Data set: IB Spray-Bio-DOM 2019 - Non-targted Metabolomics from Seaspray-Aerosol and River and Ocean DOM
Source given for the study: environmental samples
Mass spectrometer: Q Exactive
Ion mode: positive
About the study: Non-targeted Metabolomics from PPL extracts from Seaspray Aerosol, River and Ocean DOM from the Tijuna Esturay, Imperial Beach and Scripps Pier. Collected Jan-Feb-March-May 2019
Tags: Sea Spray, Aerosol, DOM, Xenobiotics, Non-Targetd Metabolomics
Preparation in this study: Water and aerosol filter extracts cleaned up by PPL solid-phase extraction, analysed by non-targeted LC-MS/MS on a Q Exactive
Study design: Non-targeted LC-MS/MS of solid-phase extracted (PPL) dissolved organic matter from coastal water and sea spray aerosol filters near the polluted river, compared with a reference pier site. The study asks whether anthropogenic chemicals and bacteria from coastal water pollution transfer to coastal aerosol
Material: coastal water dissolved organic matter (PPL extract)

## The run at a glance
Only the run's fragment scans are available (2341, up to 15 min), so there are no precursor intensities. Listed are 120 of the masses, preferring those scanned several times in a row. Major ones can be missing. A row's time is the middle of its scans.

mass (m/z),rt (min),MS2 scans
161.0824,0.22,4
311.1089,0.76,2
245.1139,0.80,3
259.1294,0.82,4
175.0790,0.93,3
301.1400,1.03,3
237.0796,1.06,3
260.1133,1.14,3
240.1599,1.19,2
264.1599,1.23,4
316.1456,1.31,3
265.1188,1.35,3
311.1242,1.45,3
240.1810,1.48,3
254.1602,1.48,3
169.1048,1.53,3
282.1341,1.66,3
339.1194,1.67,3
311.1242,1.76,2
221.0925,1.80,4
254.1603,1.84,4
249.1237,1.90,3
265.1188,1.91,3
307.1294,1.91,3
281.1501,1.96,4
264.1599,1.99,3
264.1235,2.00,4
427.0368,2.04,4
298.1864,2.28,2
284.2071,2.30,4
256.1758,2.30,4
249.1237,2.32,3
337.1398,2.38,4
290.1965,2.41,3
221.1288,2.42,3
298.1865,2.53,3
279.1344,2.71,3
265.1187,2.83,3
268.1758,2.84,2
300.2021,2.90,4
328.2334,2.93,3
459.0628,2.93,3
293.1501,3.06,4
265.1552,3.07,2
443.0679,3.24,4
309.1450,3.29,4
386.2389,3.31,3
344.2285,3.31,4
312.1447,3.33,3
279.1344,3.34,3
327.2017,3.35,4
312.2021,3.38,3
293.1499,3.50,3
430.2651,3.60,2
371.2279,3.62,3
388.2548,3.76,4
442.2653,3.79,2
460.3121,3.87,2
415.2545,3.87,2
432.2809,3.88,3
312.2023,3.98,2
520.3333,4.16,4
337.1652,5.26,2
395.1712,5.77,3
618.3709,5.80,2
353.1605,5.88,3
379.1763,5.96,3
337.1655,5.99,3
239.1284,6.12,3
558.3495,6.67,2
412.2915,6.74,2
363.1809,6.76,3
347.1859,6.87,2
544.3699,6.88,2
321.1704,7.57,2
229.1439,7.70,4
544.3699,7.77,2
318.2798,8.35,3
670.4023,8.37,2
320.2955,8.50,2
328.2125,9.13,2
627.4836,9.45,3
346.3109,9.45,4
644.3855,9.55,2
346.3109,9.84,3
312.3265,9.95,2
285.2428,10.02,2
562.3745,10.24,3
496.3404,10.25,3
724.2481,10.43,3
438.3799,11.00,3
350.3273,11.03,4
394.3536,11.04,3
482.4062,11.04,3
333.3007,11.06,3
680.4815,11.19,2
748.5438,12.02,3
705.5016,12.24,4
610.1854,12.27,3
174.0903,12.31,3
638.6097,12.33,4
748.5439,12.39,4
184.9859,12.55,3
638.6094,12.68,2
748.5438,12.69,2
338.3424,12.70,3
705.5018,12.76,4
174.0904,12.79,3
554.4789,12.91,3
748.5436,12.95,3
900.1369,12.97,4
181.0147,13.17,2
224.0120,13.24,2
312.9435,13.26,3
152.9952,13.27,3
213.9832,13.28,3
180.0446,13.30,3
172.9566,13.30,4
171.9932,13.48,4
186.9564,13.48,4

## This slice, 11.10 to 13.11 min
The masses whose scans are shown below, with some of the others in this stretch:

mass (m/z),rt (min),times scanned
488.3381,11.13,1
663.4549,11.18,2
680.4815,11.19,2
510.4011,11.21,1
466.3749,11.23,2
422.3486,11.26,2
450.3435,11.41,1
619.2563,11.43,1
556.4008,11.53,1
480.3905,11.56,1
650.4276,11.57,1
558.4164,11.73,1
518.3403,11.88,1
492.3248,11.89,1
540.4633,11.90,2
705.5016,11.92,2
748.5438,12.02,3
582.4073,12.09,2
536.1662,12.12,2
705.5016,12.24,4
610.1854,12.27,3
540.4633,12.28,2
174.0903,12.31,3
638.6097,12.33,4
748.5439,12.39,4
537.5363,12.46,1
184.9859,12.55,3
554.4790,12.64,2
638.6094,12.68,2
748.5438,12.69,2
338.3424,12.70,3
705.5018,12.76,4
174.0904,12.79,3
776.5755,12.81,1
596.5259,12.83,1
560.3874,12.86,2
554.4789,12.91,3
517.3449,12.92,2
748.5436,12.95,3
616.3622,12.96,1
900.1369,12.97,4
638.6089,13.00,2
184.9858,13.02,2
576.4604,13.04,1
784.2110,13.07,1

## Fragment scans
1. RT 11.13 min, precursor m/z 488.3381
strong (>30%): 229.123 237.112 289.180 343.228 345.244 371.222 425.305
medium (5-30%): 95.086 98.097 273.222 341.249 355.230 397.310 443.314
The ion is C29H46NO5+. Confidence 0.99.
Peaks: 95.086 = C7H11+ | 229.123 = C15H17O2+ | 237.112 = C13H17O4+ | 273.222 = C19H29O+ | 289.180 = C18H25O3+ | 341.249 = C23H33O2+ | 343.228 = C22H31O3+ | 345.244 = C22H33O3+ | 355.230 = C26H29N+• | 371.222 = C23H31O4+ | 397.310 = C27H41O2+ | 425.305 = C28H41O3+

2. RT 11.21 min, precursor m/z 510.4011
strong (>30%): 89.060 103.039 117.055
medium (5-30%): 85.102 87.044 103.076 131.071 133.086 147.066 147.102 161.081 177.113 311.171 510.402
C26H56NO8+; most likely C26H52O8 as [M+NH4]+. No structure assigned. Confidence 0.96. Class: Carboxylic acids and derivatives.
Peaks: 85.102 = C6H13+ | 87.044 = C4H7O2+ | 89.060 = C4H9O2+ | 103.039 = C4H7O3+ | 103.076 = C5H11O2+ | 117.055 = C5H9O3+ | 131.071 = C6H11O3+ | 133.086 = C6H13O3+ | 147.066 = C6H11O4+ | 147.102 = C7H15O3+ | 161.081 = C7H13O4+ | 177.113 = C8H17O4+ | 311.171 = C13H27O8+ | 510.402 = precursor
Chance of each structure for C26H52O8 [M+NH4]+: CCCCCCCCCCCCCOCCOCCOCCOCCOCCOCC(=O)OC (0.52) | something else (0.48)

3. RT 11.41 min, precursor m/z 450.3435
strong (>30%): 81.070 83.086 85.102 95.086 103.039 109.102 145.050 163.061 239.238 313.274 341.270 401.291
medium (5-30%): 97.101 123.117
C23H48NO7+; most likely C23H44O7 as [M+NH4]+. No structure assigned. Confidence 0.99.
Peaks: 81.070 = C6H9+ | 83.086 = C6H11+ | 85.102 = C6H13+ | 95.086 = C7H11+ | 97.101 = C7H13+ | 103.039 = C4H7O3+ | 109.102 = C8H13+ | 123.117 = C9H15+ | 145.050 = C6H9O4+ | 163.061 = C6H11O5+ | 239.238 = C16H31O+ | 313.274 = C19H37O3+ | 341.270 = C20H37O4+ | 401.291 = C22H41O6+

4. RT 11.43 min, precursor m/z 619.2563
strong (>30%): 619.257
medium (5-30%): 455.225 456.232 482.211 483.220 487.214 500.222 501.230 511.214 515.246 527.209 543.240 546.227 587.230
C36H35N4O6+; most likely C36H34N4O6 as [M+H]+. No structure assigned. Confidence 0.96. Class: Tetrapyrroles and derivatives.
Peaks: 456.232 = C33H30NO+ | 482.211 = C34H28NO2+ | 483.220 = C32H27N4O+ | 487.214 = C31H27N4O2+ | 500.222 = C34H30NO3+ | 501.230 = C32H29N4O2+ | 515.246 = C33H31N4O2+ | 527.209 = C33H27N4O3+ | 543.240 = C34H31N4O3+ | 587.230 = C35H31N4O5+ | 619.257 = precursor

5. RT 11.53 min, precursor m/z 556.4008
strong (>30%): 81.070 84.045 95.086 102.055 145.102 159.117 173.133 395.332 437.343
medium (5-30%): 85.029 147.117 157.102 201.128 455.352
The ion is C34H54NO5+. Confidence 0.99.
Peaks: 81.070 = C6H9+ | 84.045 = C4H6NO+ | 85.029 = C4H5O2+ | 95.086 = C7H11+ | 102.055 = C4H8NO2+ | 145.102 = C11H13+ | 147.117 = C11H15+ | 157.102 = C12H13+ | 159.117 = C12H15+ | 173.133 = C13H17+ | 201.128 = C14H17O+ | 395.332 = C28H43O+ | 437.343 = C30H45O2+ | 455.352 = C30H47O3+

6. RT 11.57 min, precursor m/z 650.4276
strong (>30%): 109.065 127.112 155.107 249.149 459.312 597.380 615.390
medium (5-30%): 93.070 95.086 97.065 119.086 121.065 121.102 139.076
C36H60NO9+; most likely C36H56O9 as [M+NH4]+. No structure assigned. Confidence 0.98.
Peaks: 93.070 = C7H9+ | 95.086 = C7H11+ | 97.065 = C6H9O+ | 109.065 = C7H9O+ | 119.086 = C9H11+ | 121.065 = C8H9O+ | 121.102 = C9H13+ | 127.112 = C8H15O+ | 139.076 = C8H11O2+ | 155.107 = C9H15O2+ | 249.149 = C15H21O3+ | 459.312 = C28H43O5+ | 597.380 = C36H53O7+ | 615.390 = C36H55O8+

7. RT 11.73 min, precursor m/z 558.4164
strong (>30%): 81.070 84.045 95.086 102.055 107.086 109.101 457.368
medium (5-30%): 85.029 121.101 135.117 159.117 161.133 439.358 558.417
The ion is C34H56NO5+. Confidence 0.96.
Peaks: 81.070 = C6H9+ | 84.045 = C4H6NO+ | 85.029 = C4H5O2+ | 95.086 = C7H11+ | 102.055 = C4H8NO2+ | 107.086 = C8H11+ | 109.101 = C8H13+ | 121.101 = C9H13+ | 135.117 = C10H15+ | 159.117 = C12H15+ | 161.133 = C12H17+ | 439.358 = C30H47O2+ | 457.368 = C30H49O3+ | 558.417 = precursor

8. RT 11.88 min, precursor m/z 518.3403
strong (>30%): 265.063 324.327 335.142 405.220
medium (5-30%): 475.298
Candidate ion formulas, none certain: C30H49NO4P+ 0.44. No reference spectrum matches.

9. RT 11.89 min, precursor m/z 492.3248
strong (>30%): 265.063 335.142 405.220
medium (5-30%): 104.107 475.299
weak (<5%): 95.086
Best ion formula, uncertain: C28H47NO4P+. Another ion of the same compound would help confirm this. Confidence 0.79.
Peaks: 95.086 = C7H11+ | 265.063 = C13H14O4P+ | 335.142 = C18H24O4P+ | 405.220 = C23H34O4P+ | 475.299 = C28H44O4P+

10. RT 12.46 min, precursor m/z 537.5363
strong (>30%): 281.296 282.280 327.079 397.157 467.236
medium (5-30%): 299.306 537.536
C34H69N2O2+; most likely C34H68N2O2 as [M+H]+. No structure assigned. Confidence 0.98. Class: Fatty Acyls.
Peaks: 281.296 = C18H37N2+ | 282.280 = C18H36NO+ | 299.306 = C18H39N2O+ | 537.536 = precursor
Chance of each structure for C34H68N2O2 [M+H]+: N-[2-(hexadecanoylamino)ethyl]hexadecanamide, CCCCCCCCCCCCCCCC(=O)NCCNC(=O)CCCCCCCCCCCCCCC (0.37) | 2-hexyl-N-[2-(2-hexyldecanoylamino)ethyl]decanamide, CCCCCCCCC(CCCCCC)C(=O)NCCNC(=O)C(CCCCCC)CCCCCCCC (0.03) | something else (0.60)

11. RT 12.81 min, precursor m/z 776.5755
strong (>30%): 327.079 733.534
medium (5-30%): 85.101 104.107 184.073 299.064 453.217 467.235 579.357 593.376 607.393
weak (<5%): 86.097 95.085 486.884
Reads as siloxane background ion. A better scan would help confirm this. Confidence 0.93.

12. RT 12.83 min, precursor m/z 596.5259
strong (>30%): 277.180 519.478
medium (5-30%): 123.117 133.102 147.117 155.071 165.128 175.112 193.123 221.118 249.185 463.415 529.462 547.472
C36H70NO5+; most likely C36H66O5 as [M+NH4]+. No structure assigned. Confidence 0.98.
Peaks: 123.117 = C9H15+ | 133.102 = C10H13+ | 147.117 = C11H15+ | 155.071 = C8H11O3+ | 165.128 = C11H17O+ | 175.112 = C12H15O+ | 193.123 = C12H17O2+ | 221.118 = C13H17O3+ | 249.185 = C16H25O2+ | 277.180 = C17H25O3+ | 463.415 = C30H55O3+ | 519.478 = C34H63O3+ | 529.462 = C35H61O3+ | 547.472 = C35H63O4+

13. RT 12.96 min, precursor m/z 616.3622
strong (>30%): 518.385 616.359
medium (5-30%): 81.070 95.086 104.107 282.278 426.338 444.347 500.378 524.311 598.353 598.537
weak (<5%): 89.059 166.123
Level 4: C31H54NO9P | [M+H]+.
Peaks: 81.070 = C6H9+ | 95.086 = C7H11+ | 104.107 = C5H14NO+ | 166.123 = C10H16NO+ | 426.338 = C28H44NO2+ | 444.347 = C28H46NO3+ | 518.385 = C31H52NO5+ | 598.353 = C31H53NO8P+ | 616.359 = precursor

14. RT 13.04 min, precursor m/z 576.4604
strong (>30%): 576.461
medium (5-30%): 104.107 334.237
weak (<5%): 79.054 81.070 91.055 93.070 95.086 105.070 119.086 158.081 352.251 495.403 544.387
C33H63NNaO5+; most likely C33H63NO5 as [M+Na]+. No structure assigned. Confidence 0.94. Class: Carboxylic acids and derivatives.
Peaks: 79.054 = C6H7+ | 81.070 = C6H9+ | 91.055 = C7H7+ | 93.070 = C7H9+ | 95.086 = C7H11+ | 104.107 = C5H14NO+ | 105.070 = C8H9+ | 119.086 = C9H11+ | 158.081 = C7H12NO3+ | 334.237 = C18H33NNaO3+ | 495.403 = C28H56NaO5+ | 576.461 = precursor
Chance of each structure for C33H63NO5 [M+Na]+: NAGly 15:0/16:0, CCCCCCCCCCCCCCC(=O)OC(CCCCCCCC)CCCCCCC(=O)NCC(=O)O (0.10) | Topostin B-553, CCCCCCCCCCCCCC(CC(=O)NCC(=O)O)OC(=O)CCCCCCCCCCCC(C)C (0.06) | something else (0.84)

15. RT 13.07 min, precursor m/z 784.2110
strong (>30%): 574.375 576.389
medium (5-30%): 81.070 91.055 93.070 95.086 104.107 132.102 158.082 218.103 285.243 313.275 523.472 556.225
By mass alone: 158.082 C7H12NO3+, 132.102 C6H14NO2+, 104.107 C5H14NO+, 95.086 C7H11+, 93.070 C7H9+, 91.055 C7H7+, 81.070 C6H9+. Commonly read as 104.107 (choline), though other structures fit. No formula scored well. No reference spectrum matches.

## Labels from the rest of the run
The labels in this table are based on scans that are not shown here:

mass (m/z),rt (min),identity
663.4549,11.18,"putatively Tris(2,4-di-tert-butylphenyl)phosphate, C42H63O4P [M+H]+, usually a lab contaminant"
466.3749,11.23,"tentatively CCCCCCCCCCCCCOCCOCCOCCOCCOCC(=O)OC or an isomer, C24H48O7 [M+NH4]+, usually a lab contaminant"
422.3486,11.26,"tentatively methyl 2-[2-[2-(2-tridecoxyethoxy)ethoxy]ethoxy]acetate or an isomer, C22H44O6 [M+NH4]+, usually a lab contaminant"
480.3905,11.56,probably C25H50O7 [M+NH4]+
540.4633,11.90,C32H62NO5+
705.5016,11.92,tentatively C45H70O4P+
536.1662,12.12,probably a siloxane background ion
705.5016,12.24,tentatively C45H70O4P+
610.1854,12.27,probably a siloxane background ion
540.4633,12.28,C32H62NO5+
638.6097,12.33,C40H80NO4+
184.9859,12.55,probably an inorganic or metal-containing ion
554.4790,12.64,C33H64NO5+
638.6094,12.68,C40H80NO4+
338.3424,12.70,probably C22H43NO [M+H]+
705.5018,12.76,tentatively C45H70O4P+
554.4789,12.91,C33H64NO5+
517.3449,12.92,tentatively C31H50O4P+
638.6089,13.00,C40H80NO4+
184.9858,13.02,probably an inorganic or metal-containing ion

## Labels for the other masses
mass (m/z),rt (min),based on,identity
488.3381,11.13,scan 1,C29H46NO5+
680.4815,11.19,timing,"probably [M+NH4]+ of the molecule that gives 663.4549 (putatively Tris(2,4-di-tert-butylphenyl)phosphate), usually a lab contaminant"
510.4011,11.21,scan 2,probably C26H52O8 [M+NH4]+
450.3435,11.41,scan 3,probably C23H44O7 [M+NH4]+
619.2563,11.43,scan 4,probably C36H34N4O6 [M+H]+
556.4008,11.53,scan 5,C34H54NO5+
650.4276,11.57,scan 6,probably C36H56O9 [M+NH4]+
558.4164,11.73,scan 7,C34H56NO5+
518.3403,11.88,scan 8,no label
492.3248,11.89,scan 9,tentatively C28H47NO4P+
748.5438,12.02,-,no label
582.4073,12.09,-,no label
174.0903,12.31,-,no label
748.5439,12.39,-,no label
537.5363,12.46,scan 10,probably C34H68N2O2 [M+H]+
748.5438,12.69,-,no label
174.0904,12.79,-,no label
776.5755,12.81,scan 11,probably a siloxane background ion
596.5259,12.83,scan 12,probably C36H66O5 [M+NH4]+
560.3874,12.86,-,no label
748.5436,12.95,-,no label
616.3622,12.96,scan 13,probably C31H54NO9P [M+H]+
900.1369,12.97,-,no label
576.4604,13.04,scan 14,probably C33H63NO5 [M+Na]+
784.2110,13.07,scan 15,no label

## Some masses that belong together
- At 11.18 min, 2 masses probably come from one molecule, putatively Tris(2,4-di-tert-butylphenyl)phosphate (C42H63O4P), usually a lab contaminant: 663.4549 [M+H]+ and 680.4815 [M+NH4]+.